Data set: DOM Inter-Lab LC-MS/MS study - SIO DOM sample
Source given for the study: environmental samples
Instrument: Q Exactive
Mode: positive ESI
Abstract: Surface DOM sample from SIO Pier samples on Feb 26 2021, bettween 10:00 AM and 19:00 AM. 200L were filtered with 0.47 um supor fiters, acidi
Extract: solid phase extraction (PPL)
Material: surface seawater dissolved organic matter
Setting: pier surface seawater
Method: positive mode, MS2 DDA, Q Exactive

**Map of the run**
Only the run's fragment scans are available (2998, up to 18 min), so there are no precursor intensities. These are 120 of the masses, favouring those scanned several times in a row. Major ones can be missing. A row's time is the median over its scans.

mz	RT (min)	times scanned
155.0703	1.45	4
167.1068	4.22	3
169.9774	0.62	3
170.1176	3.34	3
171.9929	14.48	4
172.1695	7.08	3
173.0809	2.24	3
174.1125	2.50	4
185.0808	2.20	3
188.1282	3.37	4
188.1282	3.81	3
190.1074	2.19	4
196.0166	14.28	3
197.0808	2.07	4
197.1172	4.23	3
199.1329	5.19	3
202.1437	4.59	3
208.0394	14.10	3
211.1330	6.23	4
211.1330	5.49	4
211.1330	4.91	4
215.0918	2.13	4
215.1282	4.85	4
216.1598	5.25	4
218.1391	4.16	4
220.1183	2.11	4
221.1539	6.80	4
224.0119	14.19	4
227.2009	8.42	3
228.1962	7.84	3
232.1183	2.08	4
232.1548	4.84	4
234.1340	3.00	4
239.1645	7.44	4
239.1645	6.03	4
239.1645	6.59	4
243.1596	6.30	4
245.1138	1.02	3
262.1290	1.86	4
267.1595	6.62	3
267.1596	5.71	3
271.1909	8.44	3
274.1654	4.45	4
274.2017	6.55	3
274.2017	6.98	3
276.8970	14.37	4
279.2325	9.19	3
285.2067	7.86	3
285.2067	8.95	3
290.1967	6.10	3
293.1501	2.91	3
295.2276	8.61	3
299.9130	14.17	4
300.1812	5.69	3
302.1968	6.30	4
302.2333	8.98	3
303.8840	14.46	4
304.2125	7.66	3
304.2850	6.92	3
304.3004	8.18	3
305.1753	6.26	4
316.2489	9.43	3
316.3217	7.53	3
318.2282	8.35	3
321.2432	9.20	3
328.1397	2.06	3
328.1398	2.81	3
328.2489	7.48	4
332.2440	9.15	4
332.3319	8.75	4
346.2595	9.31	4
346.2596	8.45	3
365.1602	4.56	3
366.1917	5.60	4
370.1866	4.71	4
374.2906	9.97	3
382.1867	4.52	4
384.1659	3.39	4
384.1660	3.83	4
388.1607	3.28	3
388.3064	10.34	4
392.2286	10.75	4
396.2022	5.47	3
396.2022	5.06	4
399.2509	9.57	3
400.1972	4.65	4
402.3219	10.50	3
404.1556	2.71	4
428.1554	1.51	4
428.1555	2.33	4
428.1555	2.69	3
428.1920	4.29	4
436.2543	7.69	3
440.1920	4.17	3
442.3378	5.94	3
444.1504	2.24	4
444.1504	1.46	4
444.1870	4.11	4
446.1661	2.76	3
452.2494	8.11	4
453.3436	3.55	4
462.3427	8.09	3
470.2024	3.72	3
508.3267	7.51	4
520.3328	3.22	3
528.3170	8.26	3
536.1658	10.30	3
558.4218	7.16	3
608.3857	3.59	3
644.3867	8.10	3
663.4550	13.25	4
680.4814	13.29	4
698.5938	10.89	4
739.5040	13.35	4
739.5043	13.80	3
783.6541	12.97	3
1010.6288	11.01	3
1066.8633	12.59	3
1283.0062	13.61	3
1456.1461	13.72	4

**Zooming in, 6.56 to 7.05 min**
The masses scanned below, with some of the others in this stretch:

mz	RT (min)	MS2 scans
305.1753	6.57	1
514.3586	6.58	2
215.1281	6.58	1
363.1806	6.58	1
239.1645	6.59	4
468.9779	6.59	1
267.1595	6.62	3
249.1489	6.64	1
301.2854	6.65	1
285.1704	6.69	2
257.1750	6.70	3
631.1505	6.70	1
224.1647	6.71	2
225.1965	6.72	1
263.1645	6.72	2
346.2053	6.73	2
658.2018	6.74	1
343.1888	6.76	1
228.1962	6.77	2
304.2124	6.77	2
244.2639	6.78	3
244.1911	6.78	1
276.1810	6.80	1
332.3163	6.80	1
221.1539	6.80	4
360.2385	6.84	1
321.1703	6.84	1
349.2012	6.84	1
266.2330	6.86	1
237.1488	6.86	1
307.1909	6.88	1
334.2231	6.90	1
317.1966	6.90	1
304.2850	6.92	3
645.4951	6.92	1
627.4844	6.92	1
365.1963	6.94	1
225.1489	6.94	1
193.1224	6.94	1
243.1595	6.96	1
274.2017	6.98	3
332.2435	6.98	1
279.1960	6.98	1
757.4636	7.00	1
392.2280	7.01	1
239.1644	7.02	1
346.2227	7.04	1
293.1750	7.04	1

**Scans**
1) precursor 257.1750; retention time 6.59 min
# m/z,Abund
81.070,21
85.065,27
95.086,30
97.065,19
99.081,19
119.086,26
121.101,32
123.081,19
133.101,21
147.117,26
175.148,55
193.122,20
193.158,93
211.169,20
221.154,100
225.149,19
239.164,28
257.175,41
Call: Composition C14H25O4+; not identified further. Estimated probability 1.00. Likely class: Fatty Acyls.
Assigned peaks: m/z 81.070 C6H9+ | m/z 85.065 C5H9O+ | m/z 95.086 C7H11+ | m/z 97.065 C6H9O+ | m/z 99.081 C6H11O+ | m/z 119.086 C9H11+ | m/z 133.101 C10H13+ | m/z 147.117 C11H15+ | m/z 175.148 C13H19+ | m/z 193.122 C12H17O2+ | m/z 193.158 C13H21O+ (loss of CH2O2 + H2O) | m/z 211.169 C13H23O2+ (loss of CH2O2) | m/z 221.154 C14H21O2+ (loss of 2 H2O) | m/z 225.149 C13H21O3+ (loss of CH4O) | m/z 239.164 C14H23O3+ (loss of H2O) | m/z 257.175 C14H25O4+ precursor

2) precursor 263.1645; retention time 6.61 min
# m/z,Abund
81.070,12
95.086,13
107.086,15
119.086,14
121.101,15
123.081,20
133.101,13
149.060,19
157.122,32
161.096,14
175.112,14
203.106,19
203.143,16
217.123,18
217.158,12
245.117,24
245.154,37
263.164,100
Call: Composition C16H23O3+; not identified further. Estimated probability 1.00.
Structure candidates for C16H24O4 [M+H-H2O]+, most likely first: CC1CCCC=CC2CC(O)CC2C(O)C=CC(=O)O1, p=0.44 | something else, p=0.56
Assigned peaks: m/z 81.070 C6H9+ | m/z 95.086 C7H11+ | m/z 107.086 C8H11+ | m/z 119.086 C9H11+ | m/z 133.101 C10H13+ | m/z 149.060 C9H9O2+ | m/z 157.122 C9H17O2+ | m/z 161.096 C11H13O+ | m/z 175.112 C12H15O+ (loss of C4H8O2) | m/z 203.106 C13H15O2+ (loss of C3H8O) | m/z 203.143 C14H19O+ (loss of C2H4O2) | m/z 217.123 C14H17O2+ (loss of C2H6O) | m/z 217.158 C15H21O+ (loss of CH2O2) | m/z 245.154 C16H21O2+ (loss of H2O) | m/z 263.164 C16H23O3+ precursor

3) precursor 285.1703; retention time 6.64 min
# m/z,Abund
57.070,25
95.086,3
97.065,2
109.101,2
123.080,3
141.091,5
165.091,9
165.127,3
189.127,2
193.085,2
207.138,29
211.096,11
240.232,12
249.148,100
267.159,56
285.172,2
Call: Composition C15H25O5+; not identified further. Estimated probability 1.00.
Assigned peaks: m/z 57.070 C4H9+ | m/z 141.091 C8H13O2+ | m/z 165.091 C10H13O2+ | m/z 207.138 C13H19O2+ (loss of C2H6O3) | m/z 211.096 C11H15O4+ (loss of C4H10O) | m/z 249.148 C15H21O3+ (loss of 2 H2O) | m/z 267.159 C15H23O4+ (loss of H2O) | m/z 285.172 C15H25O5+ precursor

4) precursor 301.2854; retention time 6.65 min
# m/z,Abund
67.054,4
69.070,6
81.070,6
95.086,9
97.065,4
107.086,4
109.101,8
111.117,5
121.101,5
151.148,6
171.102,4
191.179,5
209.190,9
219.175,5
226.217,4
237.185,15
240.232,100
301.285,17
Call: Ion C17H37N2O2+, likely [M+H]+ of C17H36N2O2; structure open. Estimated probability 0.84.
Assigned peaks: m/z 69.070 C5H9+ | m/z 81.070 C6H9+ | m/z 95.086 C7H11+ | m/z 97.065 C6H9O+ | m/z 107.086 C8H11+ | m/z 109.101 C8H13+ | m/z 111.117 C8H15+ | m/z 151.148 C11H19+ | m/z 191.179 C14H23+ | m/z 209.190 C14H25O+ | m/z 226.217 C14H28NO+ (loss of C3H9NO) | m/z 240.232 C15H30NO+ (loss of C2H7NO) | m/z 301.285 C17H37N2O2+ precursor

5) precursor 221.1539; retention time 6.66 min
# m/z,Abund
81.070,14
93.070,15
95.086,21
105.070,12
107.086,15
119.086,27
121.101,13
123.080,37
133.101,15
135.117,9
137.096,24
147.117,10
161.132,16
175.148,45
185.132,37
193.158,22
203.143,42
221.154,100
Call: Composition C14H21O2+; not identified further. Estimated probability 1.00.
Assigned peaks: m/z 81.070 C6H9+ | m/z 93.070 C7H9+ | m/z 95.086 C7H11+ | m/z 105.070 C8H9+ | m/z 107.086 C8H11+ | m/z 119.086 C9H11+ | m/z 133.101 C10H13+ (loss of C4H8O2) | m/z 135.117 C10H15+ (loss of C4H6O2) | m/z 137.096 C9H13O+ (loss of C5H8O) | m/z 147.117 C11H15+ (loss of C3H6O2) | m/z 161.132 C12H17+ (loss of C2H4O2) | m/z 175.148 C13H19+ (loss of CH2O2) | m/z 185.132 C14H17+ (loss of 2 H2O) | m/z 193.158 C13H21O+ (loss of CO) | m/z 203.143 C14H19O+ (loss of H2O) | m/z 221.154 C14H21O2+ precursor

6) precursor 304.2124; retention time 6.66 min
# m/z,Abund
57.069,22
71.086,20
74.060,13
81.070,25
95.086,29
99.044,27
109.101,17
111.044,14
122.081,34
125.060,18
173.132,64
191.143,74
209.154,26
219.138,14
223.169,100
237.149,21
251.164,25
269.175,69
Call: Composition C15H30NO5+; not identified further. Estimated probability 1.00.
Assigned peaks: m/z 57.069 C4H9+ | m/z 71.086 C5H11+ | m/z 81.070 C6H9+ | m/z 95.086 C7H11+ | m/z 99.044 C5H7O2+ | m/z 109.101 C8H13+ | m/z 111.044 C6H7O2+ | m/z 125.060 C7H9O2+ | m/z 173.132 C13H17+ | m/z 191.143 C13H19O+ | m/z 209.154 C13H21O2+ | m/z 219.138 C14H19O2+ | m/z 223.169 C14H23O2+ | m/z 237.149 C14H21O3+ | m/z 251.164 C15H23O3+ (loss of 2 H2O + NH3) | m/z 269.175 C15H25O4+ (loss of H2O + NH3)

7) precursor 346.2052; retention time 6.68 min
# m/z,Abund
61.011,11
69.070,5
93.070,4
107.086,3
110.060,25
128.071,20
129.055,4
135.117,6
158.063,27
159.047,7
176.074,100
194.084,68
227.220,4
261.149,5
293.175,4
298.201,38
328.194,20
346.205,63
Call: Ion formula probably C17H32NO4S+. Estimated probability 0.87.
Assigned peaks: m/z 61.011 C2H5S+ | m/z 69.070 C5H9+ | m/z 110.060 C6H8NO+ | m/z 128.071 C6H10NO2+ | m/z 135.117 C10H15+ | m/z 158.063 C7H12NOS+ | m/z 159.047 C7H11O2S+ | m/z 176.074 C7H14NO2S+ | m/z 194.084 C7H16NO3S+ | m/z 298.201 C16H28NO4+ (loss of CH4S) | m/z 328.194 C17H30NO3S+ (loss of H2O) | m/z 346.205 C17H32NO4S+ precursor

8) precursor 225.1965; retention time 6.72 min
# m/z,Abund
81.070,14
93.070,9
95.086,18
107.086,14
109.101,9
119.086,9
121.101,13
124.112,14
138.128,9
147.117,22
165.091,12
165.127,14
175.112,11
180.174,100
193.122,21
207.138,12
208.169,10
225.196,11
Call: Ion formula probably C13H25N2O+. This spectrum alone may not be enough to confirm it. Estimated probability 0.79.
Assigned peaks: m/z 81.070 C6H9+ | m/z 93.070 C7H9+ | m/z 95.086 C7H11+ | m/z 107.086 C8H11+ | m/z 109.101 C8H13+ | m/z 119.086 C9H11+ | m/z 124.112 C8H14N+ | m/z 138.128 C9H16N+ (loss of C4H9NO) | m/z 147.117 C11H15+ | m/z 165.127 C11H17O+ (loss of C2H8N2) | m/z 180.174 C12H22N+ (loss of CH3NO) | m/z 208.169 C13H22NO+ (loss of NH3) | m/z 225.196 C13H25N2O+ precursor

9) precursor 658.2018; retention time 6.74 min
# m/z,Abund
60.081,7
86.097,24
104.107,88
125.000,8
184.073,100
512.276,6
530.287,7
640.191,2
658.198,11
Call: By mass alone: 104.107 C5H14NO+, 86.097 C5H12N+, 60.081 C3H10N+. Commonly read as 104.107 (choline), though other structures fit. No confident formula. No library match.

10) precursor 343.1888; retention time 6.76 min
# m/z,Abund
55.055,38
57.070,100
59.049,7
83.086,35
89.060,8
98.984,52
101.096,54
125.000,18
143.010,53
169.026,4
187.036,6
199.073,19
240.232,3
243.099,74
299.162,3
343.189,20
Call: Ion C14H32O7P+, likely [M+H]+ of C14H31O7P; structure open. Estimated probability 0.96.
Assigned peaks: m/z 55.055 C4H7+ | m/z 57.070 C4H9+ | m/z 59.049 C3H7O+ | m/z 83.086 C6H11+ | m/z 89.060 C4H9O2+ | m/z 98.984 H4O4P+ | m/z 101.096 C6H13O+ | m/z 125.000 C2H6O4P+ | m/z 143.010 C2H8O5P+ | m/z 169.026 C4H10O5P+ | m/z 187.036 C4H12O6P+ | m/z 199.073 C6H16O5P+ | m/z 243.099 C8H20O6P+ | m/z 343.189 C14H32O7P+ precursor

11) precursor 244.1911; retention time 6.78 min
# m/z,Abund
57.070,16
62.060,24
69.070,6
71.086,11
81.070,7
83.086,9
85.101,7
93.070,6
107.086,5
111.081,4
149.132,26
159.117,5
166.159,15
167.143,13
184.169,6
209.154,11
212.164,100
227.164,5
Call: Ion C13H26NO3+, likely [M+H]+ of C13H25NO3; structure open. Estimated probability 0.96. Likely class: Fatty Acyls.
Assigned peaks: m/z 57.070 C4H9+ | m/z 62.060 C2H8NO+ | m/z 69.070 C5H9+ | m/z 71.086 C5H11+ | m/z 81.070 C6H9+ | m/z 83.086 C6H11+ | m/z 85.101 C6H13+ | m/z 93.070 C7H9+ | m/z 107.086 C8H11+ | m/z 111.081 C7H11O+ | m/z 149.132 C11H17+ | m/z 159.117 C12H15+ | m/z 166.159 C11H20N+ (loss of C2H6O3) | m/z 167.143 C11H19O+ (loss of C2H7NO2) | m/z 184.169 C11H22NO+ (loss of C2H4O2) | m/z 209.154 C13H21O2+ (loss of H2O + NH3) | m/z 212.164 C12H22NO2+ (loss of CH4O) | m/z 227.164 C13H23O3+ (loss of NH3)

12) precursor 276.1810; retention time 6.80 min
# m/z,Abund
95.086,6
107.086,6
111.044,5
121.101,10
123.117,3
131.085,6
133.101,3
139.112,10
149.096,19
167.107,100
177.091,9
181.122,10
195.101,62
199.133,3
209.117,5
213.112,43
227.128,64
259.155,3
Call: Composition C13H26NO5+; not identified further. Estimated probability 1.00.
Assigned peaks: m/z 95.086 C7H11+ | m/z 107.086 C8H11+ | m/z 111.044 C6H7O2+ | m/z 131.085 C10H11+ | m/z 139.112 C9H15O+ | m/z 149.096 C10H13O+ | m/z 167.107 C10H15O2+ | m/z 177.091 C11H13O2+ | m/z 181.122 C11H17O2+ | m/z 195.101 C11H15O3+ | m/z 209.117 C12H17O3+ | m/z 213.112 C11H17O4+ | m/z 227.128 C12H19O4+

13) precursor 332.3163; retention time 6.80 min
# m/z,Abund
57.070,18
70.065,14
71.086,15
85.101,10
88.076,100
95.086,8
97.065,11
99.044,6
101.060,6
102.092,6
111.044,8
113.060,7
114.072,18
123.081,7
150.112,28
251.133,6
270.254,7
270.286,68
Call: By mass alone: 150.112 C6H16NO3+, 113.060 C6H9O2+, 111.044 C6H7O2+, 102.092 C5H12NO+, 101.060 C5H9O2+, 99.044 C5H7O2+, 97.065 C6H9O+, 95.086 C7H11+, 88.076 C4H10NO+, 85.101 C6H13+, 71.086 C5H11+, 70.065 C4H8N+, 57.070 C4H9+. No confident formula. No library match.

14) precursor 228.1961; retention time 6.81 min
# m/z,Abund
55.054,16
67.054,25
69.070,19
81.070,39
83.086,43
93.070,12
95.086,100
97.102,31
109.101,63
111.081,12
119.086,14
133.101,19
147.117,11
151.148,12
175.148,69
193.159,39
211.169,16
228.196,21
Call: Composition C13H26NO2+; not identified further. Estimated probability 1.00. Likely class: Fatty Acyls.
Assigned peaks: m/z 55.054 C4H7+ | m/z 67.054 C5H7+ | m/z 69.070 C5H9+ | m/z 81.070 C6H9+ | m/z 83.086 C6H11+ | m/z 93.070 C7H9+ | m/z 95.086 C7H11+ | m/z 97.102 C7H13+ | m/z 109.101 C8H13+ | m/z 111.081 C7H11O+ | m/z 119.086 C9H11+ | m/z 133.101 C10H13+ | m/z 147.117 C11H15+ | m/z 151.148 C11H19+ (loss of C2H7NO2) | m/z 175.148 C13H19+ (loss of 2 H2O + NH3) | m/z 193.159 C13H21O+ (loss of H2O + NH3) | m/z 211.169 C13H23O2+ (loss of NH3) | m/z 228.196 C13H26NO2+ precursor

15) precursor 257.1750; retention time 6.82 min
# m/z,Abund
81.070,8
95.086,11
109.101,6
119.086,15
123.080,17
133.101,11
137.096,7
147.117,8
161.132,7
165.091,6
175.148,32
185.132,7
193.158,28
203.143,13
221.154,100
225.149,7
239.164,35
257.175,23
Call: Composition C14H25O4+; not identified further. Estimated probability 1.00.
Assigned peaks: m/z 81.070 C6H9+ | m/z 95.086 C7H11+ | m/z 109.101 C8H13+ | m/z 119.086 C9H11+ | m/z 133.101 C10H13+ | m/z 137.096 C9H13O+ | m/z 147.117 C11H15+ | m/z 161.132 C12H17+ | m/z 175.148 C13H19+ | m/z 185.132 C14H17+ | m/z 193.158 C13H21O+ (loss of CH2O2 + H2O) | m/z 203.143 C14H19O+ (loss of 3 H2O) | m/z 221.154 C14H21O2+ (loss of 2 H2O) | m/z 225.149 C13H21O3+ (loss of CH4O) | m/z 239.164 C14H23O3+ (loss of H2O) | m/z 257.175 C14H25O4+ precursor

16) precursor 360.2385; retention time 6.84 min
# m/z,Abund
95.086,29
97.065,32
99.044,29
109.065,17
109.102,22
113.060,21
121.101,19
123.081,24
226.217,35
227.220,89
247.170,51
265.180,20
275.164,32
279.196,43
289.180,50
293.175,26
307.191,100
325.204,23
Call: Composition C18H34NO6+; not identified further. Estimated probability 1.00.
Assigned peaks: m/z 95.086 C7H11+ | m/z 97.065 C6H9O+ | m/z 99.044 C5H7O2+ | m/z 109.065 C7H9O+ | m/z 109.102 C8H13+ | m/z 113.060 C6H9O2+ | m/z 226.217 C14H28NO+ | m/z 247.170 C16H23O2+ | m/z 265.180 C16H25O3+ | m/z 275.164 C17H23O3+ | m/z 279.196 C17H27O3+ | m/z 289.180 C18H25O3+ | m/z 293.175 C17H25O4+ | m/z 307.191 C18H27O4+ (loss of 2 H2O + NH3)

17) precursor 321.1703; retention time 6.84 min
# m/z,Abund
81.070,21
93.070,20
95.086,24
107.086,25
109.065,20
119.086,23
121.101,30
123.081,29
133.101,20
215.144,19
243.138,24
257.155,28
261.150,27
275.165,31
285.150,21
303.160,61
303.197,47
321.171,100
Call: Ion C18H25O5+, likely [M+H]+ of C18H24O5; structure open. Estimated probability 0.88.
Assigned peaks: m/z 81.070 C6H9+ | m/z 93.070 C7H9+ | m/z 95.086 C7H11+ | m/z 107.086 C8H11+ | m/z 109.065 C7H9O+ | m/z 119.086 C9H11+ | m/z 133.101 C10H13+ | m/z 215.144 C15H19O+ | m/z 243.138 C16H19O2+ (loss of C2H6O3) | m/z 257.155 C17H21O2+ (loss of CH2O2 + H2O) | m/z 261.150 C16H21O3+ (loss of C2H4O2) | m/z 275.165 C17H23O3+ (loss of CH2O2) | m/z 285.150 C18H21O3+ (loss of 2 H2O) | m/z 303.160 C18H23O4+ (loss of H2O) | m/z 321.171 C18H25O5+ precursor

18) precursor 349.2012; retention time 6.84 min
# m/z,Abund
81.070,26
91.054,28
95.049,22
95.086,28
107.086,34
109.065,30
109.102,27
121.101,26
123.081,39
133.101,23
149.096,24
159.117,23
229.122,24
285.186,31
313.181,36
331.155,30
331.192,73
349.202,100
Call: Composition C20H29O5+; not identified further. Estimated probability 1.00.
Assigned peaks: m/z 81.070 C6H9+ | m/z 91.054 C7H7+ | m/z 95.049 C6H7O+ | m/z 95.086 C7H11+ | m/z 107.086 C8H11+ | m/z 109.065 C7H9O+ | m/z 109.102 C8H13+ | m/z 133.101 C10H13+ | m/z 149.096 C10H13O+ | m/z 159.117 C12H15+ | m/z 229.122 C15H17O2+ | m/z 285.186 C19H25O2+ (loss of CH2O2 + H2O) | m/z 313.181 C20H25O3+ (loss of 2 H2O) | m/z 331.192 C20H27O4+ (loss of H2O) | m/z 349.202 C20H29O5+ precursor

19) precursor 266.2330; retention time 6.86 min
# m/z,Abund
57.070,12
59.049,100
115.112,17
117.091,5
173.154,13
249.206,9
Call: [M+NH4]+ of C13H28O4; a weak lead is Tri(propylene glycol) butyl ether, CCCCOCC(C)OCC(C)OCC(C)O or something close to it. Estimated probability 0.56.
Structure candidates for C13H28O4 [M+NH4]+, most likely first: Tri(propylene glycol) butyl ether, CCCCOCC(C)OCC(C)OCC(C)O, p=0.37 | 3-[3-(3-butoxypropoxy)propoxy]propan-1-ol, CCCCOCCCOCCCOCCCO, p=0.14 | something else, p=0.49
Assigned peaks: m/z 57.070 C4H9+ | m/z 59.049 C3H7O+ | m/z 115.112 C7H15O+ | m/z 117.091 C6H13O2+ | m/z 173.154 C10H21O2+ | m/z 249.206 C13H29O4+ (loss of NH3)

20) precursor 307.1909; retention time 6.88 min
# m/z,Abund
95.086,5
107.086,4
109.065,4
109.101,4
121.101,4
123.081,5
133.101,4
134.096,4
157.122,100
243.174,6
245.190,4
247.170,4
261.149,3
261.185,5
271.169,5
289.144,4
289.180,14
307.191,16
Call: Ion formula probably C18H27O4+. Estimated probability 0.86.
Assigned peaks: m/z 95.086 C7H11+ | m/z 107.086 C8H11+ | m/z 157.122 C9H17O2+ | m/z 243.174 C17H23O+ (loss of CH2O2 + H2O) | m/z 261.185 C17H25O2+ (loss of CH2O2) | m/z 271.169 C18H23O2+ (loss of 2 H2O) | m/z 289.180 C18H25O3+ (loss of H2O) | m/z 307.191 C18H27O4+ precursor

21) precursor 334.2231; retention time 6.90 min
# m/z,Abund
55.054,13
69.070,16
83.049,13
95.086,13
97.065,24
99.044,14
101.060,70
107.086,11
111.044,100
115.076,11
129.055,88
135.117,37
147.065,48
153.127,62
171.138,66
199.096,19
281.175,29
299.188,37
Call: Ion C16H32NO6+, likely [M+NH4]+ of C16H28O6; structure open. Estimated probability 0.97.
Structure candidates for C16H28O6 [M+NH4]+, most likely first: O=C(O)CCCCCCCCCOC(=O)CCCCC(=O)O (in silico), p=0.17 | something else, p=0.83
Assigned peaks: m/z 55.054 C4H7+ | m/z 69.070 C5H9+ | m/z 83.049 C5H7O+ | m/z 95.086 C7H11+ | m/z 97.065 C6H9O+ | m/z 99.044 C5H7O2+ | m/z 101.060 C5H9O2+ | m/z 107.086 C8H11+ | m/z 111.044 C6H7O2+ | m/z 115.076 C6H11O2+ | m/z 129.055 C6H9O3+ | m/z 135.117 C10H15+ | m/z 147.065 C6H11O4+ | m/z 153.127 C10H17O+ | m/z 171.138 C10H19O2+ | m/z 281.175 C16H25O4+ (loss of 2 H2O + NH3)

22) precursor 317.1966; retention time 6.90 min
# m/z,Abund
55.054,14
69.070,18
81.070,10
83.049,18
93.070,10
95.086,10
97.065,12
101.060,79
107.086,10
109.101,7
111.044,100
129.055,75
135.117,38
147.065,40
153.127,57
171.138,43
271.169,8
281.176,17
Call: Comes out with scan 21, and the two masses fit one molecule, C16H28O6, as [M+NH4]+ there and [M+H]+ here. So this ion is probably C16H29O6+.
Assigned peaks: m/z 55.054 C4H7+ | m/z 69.070 C5H9+ | m/z 81.070 C6H9+ | m/z 83.049 C5H7O+ | m/z 93.070 C7H9+ | m/z 95.086 C7H11+ | m/z 97.065 C6H9O+ | m/z 101.060 C5H9O2+ | m/z 107.086 C8H11+ | m/z 109.101 C8H13+ | m/z 111.044 C6H7O2+ | m/z 129.055 C6H9O3+ | m/z 135.117 C10H15+ | m/z 147.065 C6H11O4+ | m/z 153.127 C10H17O+ | m/z 171.138 C10H19O2+ | m/z 281.176 C16H25O4+ (loss of 2 H2O)

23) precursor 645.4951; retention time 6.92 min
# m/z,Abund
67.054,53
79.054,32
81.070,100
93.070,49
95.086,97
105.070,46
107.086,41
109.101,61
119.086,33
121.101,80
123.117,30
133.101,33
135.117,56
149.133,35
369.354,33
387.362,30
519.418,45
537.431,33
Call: Ion formula probably C36H69O9+. This ion alone may not settle the call. Estimated probability 0.73.
Assigned peaks: m/z 67.054 C5H7+ | m/z 79.054 C6H7+ | m/z 81.070 C6H9+ | m/z 93.070 C7H9+ | m/z 95.086 C7H11+ | m/z 105.070 C8H9+ | m/z 107.086 C8H11+ | m/z 109.101 C8H13+ | m/z 119.086 C9H11+ | m/z 123.117 C9H15+ | m/z 133.101 C10H13+ | m/z 135.117 C10H15+ | m/z 149.133 C11H17+

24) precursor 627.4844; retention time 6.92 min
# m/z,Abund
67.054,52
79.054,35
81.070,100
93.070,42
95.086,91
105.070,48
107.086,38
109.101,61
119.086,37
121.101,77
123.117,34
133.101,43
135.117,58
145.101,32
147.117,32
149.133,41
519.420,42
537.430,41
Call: Ion C36H67O8+, likely [M+H]+ of C36H66O8; structure open. Estimated probability 0.83.
Assigned peaks: m/z 67.054 C5H7+ | m/z 79.054 C6H7+ | m/z 81.070 C6H9+ | m/z 93.070 C7H9+ | m/z 95.086 C7H11+ | m/z 105.070 C8H9+ | m/z 107.086 C8H11+ | m/z 109.101 C8H13+ | m/z 119.086 C9H11+ | m/z 123.117 C9H15+ | m/z 133.101 C10H13+ | m/z 135.117 C10H15+ | m/z 145.101 C11H13+ | m/z 147.117 C11H15+ | m/z 149.133 C11H17+ | m/z 537.430 C36H57O3+

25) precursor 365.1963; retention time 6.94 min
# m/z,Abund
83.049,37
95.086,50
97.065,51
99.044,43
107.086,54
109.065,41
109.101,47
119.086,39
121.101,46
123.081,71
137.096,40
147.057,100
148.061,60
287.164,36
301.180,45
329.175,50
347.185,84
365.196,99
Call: Ion C20H29O6+, likely [M+H]+ of C20H28O6; structure open. Estimated probability 0.84.
Assigned peaks: m/z 83.049 C5H7O+ | m/z 95.086 C7H11+ | m/z 97.065 C6H9O+ | m/z 99.044 C5H7O2+ | m/z 107.086 C8H11+ | m/z 109.065 C7H9O+ | m/z 109.101 C8H13+ | m/z 119.086 C9H11+ | m/z 137.096 C9H13O+ | m/z 287.164 C18H23O3+ (loss of C2H6O3) | m/z 301.180 C19H25O3+ (loss of CH2O2 + H2O) | m/z 329.175 C20H25O4+ (loss of 2 H2O) | m/z 347.185 C20H27O5+ (loss of H2O) | m/z 365.196 C20H29O6+ precursor

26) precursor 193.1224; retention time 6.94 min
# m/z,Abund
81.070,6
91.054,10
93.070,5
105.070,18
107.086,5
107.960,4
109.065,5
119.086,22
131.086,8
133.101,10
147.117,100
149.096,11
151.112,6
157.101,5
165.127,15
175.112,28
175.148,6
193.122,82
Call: Composition C12H17O2+; not identified further. Estimated probability 1.00.
Assigned peaks: m/z 81.070 C6H9+ | m/z 91.054 C7H7+ | m/z 93.070 C7H9+ | m/z 105.070 C8H9+ (loss of C4H8O2) | m/z 107.086 C8H11+ (loss of C4H6O2) | m/z 109.065 C7H9O+ (loss of C5H8O) | m/z 119.086 C9H11+ (loss of C3H6O2) | m/z 131.086 C10H11+ (loss of C2H6O2) | m/z 133.101 C10H13+ (loss of C2H4O2) | m/z 147.117 C11H15+ (loss of CH2O2) | m/z 149.096 C10H13O+ (loss of C2H4O) | m/z 151.112 C10H15O+ (loss of C2H2O) | m/z 157.101 C12H13+ (loss of 2 H2O) | m/z 165.127 C11H17O+ (loss of CO) | m/z 175.112 C12H15O+ (loss of H2O) | m/z 193.122 C12H17O2+ precursor

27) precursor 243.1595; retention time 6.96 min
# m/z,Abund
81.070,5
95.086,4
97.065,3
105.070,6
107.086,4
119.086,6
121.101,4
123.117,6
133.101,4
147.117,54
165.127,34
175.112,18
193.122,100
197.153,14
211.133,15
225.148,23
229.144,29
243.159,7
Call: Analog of Methyl jasmonate (CCC=CCC1C(=O)CCC1CC(=O)OC); mass difference +18.0106, +H2O. (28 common, 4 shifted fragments) Ion formula C13H23O4+. Treat the relationship as a lead only.
Assigned peaks: m/z 81.070 C6H9+ | m/z 95.086 C7H11+ | m/z 97.065 C6H9O+ | m/z 105.070 C8H9+ | m/z 107.086 C8H11+ | m/z 119.086 C9H11+ | m/z 123.117 C9H15+ | m/z 133.101 C10H13+ | m/z 147.117 C11H15+ | m/z 165.127 C11H17O+ (loss of C2H6O3) | m/z 175.112 C12H15O+ | m/z 193.122 C12H17O2+ | m/z 211.133 C12H19O3+ (loss of CH4O) | m/z 225.148 C13H21O3+ (loss of H2O) | m/z 243.159 C13H23O4+ precursor

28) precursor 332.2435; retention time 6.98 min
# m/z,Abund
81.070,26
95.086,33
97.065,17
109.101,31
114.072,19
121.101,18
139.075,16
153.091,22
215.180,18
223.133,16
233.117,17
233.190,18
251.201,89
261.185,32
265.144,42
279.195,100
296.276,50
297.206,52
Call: Ion C17H34NO5+, likely [M+NH4]+ of C17H30O5; structure open. Estimated probability 0.95.
Assigned peaks: m/z 81.070 C6H9+ | m/z 95.086 C7H11+ | m/z 97.065 C6H9O+ | m/z 109.101 C8H13+ | m/z 139.075 C8H11O2+ | m/z 153.091 C9H13O2+ | m/z 215.180 C16H23+ | m/z 233.190 C16H25O+ | m/z 251.201 C16H27O2+ | m/z 261.185 C17H25O2+ | m/z 279.195 C17H27O3+ (loss of 2 H2O + NH3) | m/z 297.206 C17H29O4+ (loss of H2O + NH3)

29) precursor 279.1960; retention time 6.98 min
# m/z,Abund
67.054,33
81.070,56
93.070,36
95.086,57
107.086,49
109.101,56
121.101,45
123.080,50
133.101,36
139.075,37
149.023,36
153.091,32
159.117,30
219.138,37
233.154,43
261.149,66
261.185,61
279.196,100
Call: Appears at about the same time as scan 28, and the two masses fit one molecule, C17H30O5, as [M+NH4]+ there and [M+H-2H2O]+ here. So this ion is probably C17H27O3+.
Assigned peaks: m/z 67.054 C5H7+ | m/z 81.070 C6H9+ | m/z 93.070 C7H9+ | m/z 95.086 C7H11+ | m/z 107.086 C8H11+ | m/z 109.101 C8H13+ | m/z 133.101 C10H13+ | m/z 139.075 C8H11O2+ | m/z 153.091 C9H13O2+ | m/z 159.117 C12H15+ | m/z 219.138 C14H19O2+ (loss of C3H8O) | m/z 233.154 C15H21O2+ (loss of C2H6O) | m/z 261.185 C17H25O2+ (loss of H2O) | m/z 279.196 C17H27O3+ precursor

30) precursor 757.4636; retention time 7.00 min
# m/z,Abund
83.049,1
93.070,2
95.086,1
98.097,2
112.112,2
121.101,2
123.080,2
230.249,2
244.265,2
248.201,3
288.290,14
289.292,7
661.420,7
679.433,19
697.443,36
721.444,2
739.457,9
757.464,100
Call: Ion C42H65N2O10+, likely [M+H]+ of C42H64N2O10; structure open. Estimated probability 0.70.
Structure candidates for C42H64N2O10 [M+H]+, most likely first: CNCCNCC1(O)C2OC(=O)C=C2C2C(CC3(O)C2(C)CCC2C3(O)CC3CC(C(C)C4CCCC4)CCC4C(O)CCC2(C=O)C34OC(C)=O)C1O (in silico), p=0.05 | CNCCNCC1(O)C2OC(=O)C=C2C2C(CC3(OC(C)=O)C2(C)CCC2C3(O)CC3CC(C(C)C4CCCC4)CCC4C(O)CCC2(C=O)C34O)C1O (in silico), p=0.03 | CNCCNCC1(O)C2OC(=O)C=C2C2C(CC3(O)C2(C)CCC2C3(O)CC3CC(C(C)C4CCCC4)CCC4C(OC(C)=O)CCC2(C=O)C34O)C1O (in silico), p=0.03 | something else, p=0.89
Assigned peaks: m/z 83.049 C5H7O+ | m/z 93.070 C7H9+ | m/z 95.086 C7H11+ | m/z 98.097 C6H12N+ | m/z 112.112 C7H14N+ | m/z 230.249 C14H32NO+ | m/z 244.265 C15H34NO+ | m/z 248.201 C16H26NO+ | m/z 288.290 C17H38NO2+ | m/z 661.420 C40H57N2O6+ | m/z 679.433 C40H59N2O7+ (loss of C2H6O3) | m/z 697.443 C40H61N2O8+ (loss of C2H4O2) | m/z 721.444 C42H61N2O8+ (loss of 2 H2O) | m/z 739.457 C42H63N2O9+ (loss of H2O) | m/z 757.464 C42H65N2O10+ precursor

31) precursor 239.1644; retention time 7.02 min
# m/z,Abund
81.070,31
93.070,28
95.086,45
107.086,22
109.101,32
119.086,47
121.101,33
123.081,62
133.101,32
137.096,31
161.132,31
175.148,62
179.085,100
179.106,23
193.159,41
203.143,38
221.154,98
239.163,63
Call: Composition C14H23O3+; not identified further. Estimated probability 1.00.
Assigned peaks: m/z 81.070 C6H9+ | m/z 93.070 C7H9+ | m/z 95.086 C7H11+ | m/z 107.086 C8H11+ | m/z 109.101 C8H13+ | m/z 119.086 C9H11+ | m/z 133.101 C10H13+ | m/z 137.096 C9H13O+ | m/z 161.132 C12H17+ (loss of C2H6O3) | m/z 175.148 C13H19+ (loss of CH2O2 + H2O) | m/z 193.159 C13H21O+ (loss of CH2O2) | m/z 203.143 C14H19O+ (loss of 2 H2O) | m/z 221.154 C14H21O2+ (loss of H2O) | m/z 239.163 C14H23O3+ precursor

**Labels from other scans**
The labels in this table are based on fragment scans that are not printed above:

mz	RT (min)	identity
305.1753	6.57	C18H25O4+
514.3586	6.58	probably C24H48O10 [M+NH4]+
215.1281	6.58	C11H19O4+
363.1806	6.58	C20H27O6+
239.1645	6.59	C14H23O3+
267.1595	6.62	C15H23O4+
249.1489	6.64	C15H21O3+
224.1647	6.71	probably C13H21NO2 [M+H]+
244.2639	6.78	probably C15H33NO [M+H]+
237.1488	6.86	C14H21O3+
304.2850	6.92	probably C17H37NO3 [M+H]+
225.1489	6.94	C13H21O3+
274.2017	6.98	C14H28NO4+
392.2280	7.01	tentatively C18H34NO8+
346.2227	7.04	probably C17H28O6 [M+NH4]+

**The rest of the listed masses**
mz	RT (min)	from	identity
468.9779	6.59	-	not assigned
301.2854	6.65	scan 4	probably C17H36N2O2 [M+H]+
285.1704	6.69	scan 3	C15H25O5+
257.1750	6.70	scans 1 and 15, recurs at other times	C14H25O4+ (perhaps background, or a peak's tail)
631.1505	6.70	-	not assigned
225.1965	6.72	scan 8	tentatively C13H25N2O+
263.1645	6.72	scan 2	C16H23O3+
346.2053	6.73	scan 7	tentatively C17H32NO4S+
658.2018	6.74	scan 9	not assigned
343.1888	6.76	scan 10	probably C14H31O7P [M+H]+
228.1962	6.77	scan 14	C13H26NO2+
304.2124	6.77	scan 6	C15H30NO5+
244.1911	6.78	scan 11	probably C13H25NO3 [M+H]+, in a PEG-type series, so probably a contaminant
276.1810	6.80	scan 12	C13H26NO5+
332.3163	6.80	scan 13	not assigned
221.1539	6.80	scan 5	C14H21O2+
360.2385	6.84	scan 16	C18H34NO6+
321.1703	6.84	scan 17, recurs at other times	probably C18H24O5 [M+H]+ (perhaps background, or a peak's tail)
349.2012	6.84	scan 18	C20H29O5+
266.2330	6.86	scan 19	tentatively Tri(propylene glycol) butyl ether or an isomer, C13H28O4 [M+NH4]+, usually a lab contaminant
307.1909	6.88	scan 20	tentatively C18H27O4+
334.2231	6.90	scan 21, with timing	probably [M+NH4]+ of the molecule that gives 317.1966 (C16H28O6)
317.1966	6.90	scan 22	probably C16H28O6 [M+H]+
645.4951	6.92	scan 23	tentatively C36H69O9+
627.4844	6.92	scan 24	probably C36H66O8 [M+H]+
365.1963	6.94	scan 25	probably C20H28O6 [M+H]+
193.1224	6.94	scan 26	C12H17O2+
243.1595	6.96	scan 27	C13H23O4+
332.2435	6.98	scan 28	probably C17H30O5 [M+NH4]+, in a PEG-type series, so probably a contaminant
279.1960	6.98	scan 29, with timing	probably [M+H-2H2O]+ of the molecule that gives 332.2435 (C17H30O5), in a PEG-type series, so probably a contaminant
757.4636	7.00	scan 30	probably C42H64N2O10 [M+H]+
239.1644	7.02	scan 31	C14H23O3+
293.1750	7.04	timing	probably [M+H-2H2O]+ of the molecule that gives 346.2227 (C17H28O6)

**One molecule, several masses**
- At 6.90 min, 2 masses probably come from one molecule, C16H28O6: 317.1966 [M+H]+ and 334.2231 [M+NH4]+.
- At 6.98 min, 2 masses probably come from one molecule, C17H30O5, in a PEG-type series, so probably a contaminant: 332.2435 [M+NH4]+ and 279.1960 [M+H-2H2O]+.
- At 7.04 min, 2 masses probably come from one molecule, C17H28O6: 346.2227 [M+NH4]+ and 293.1750 [M+H-2H2O]+.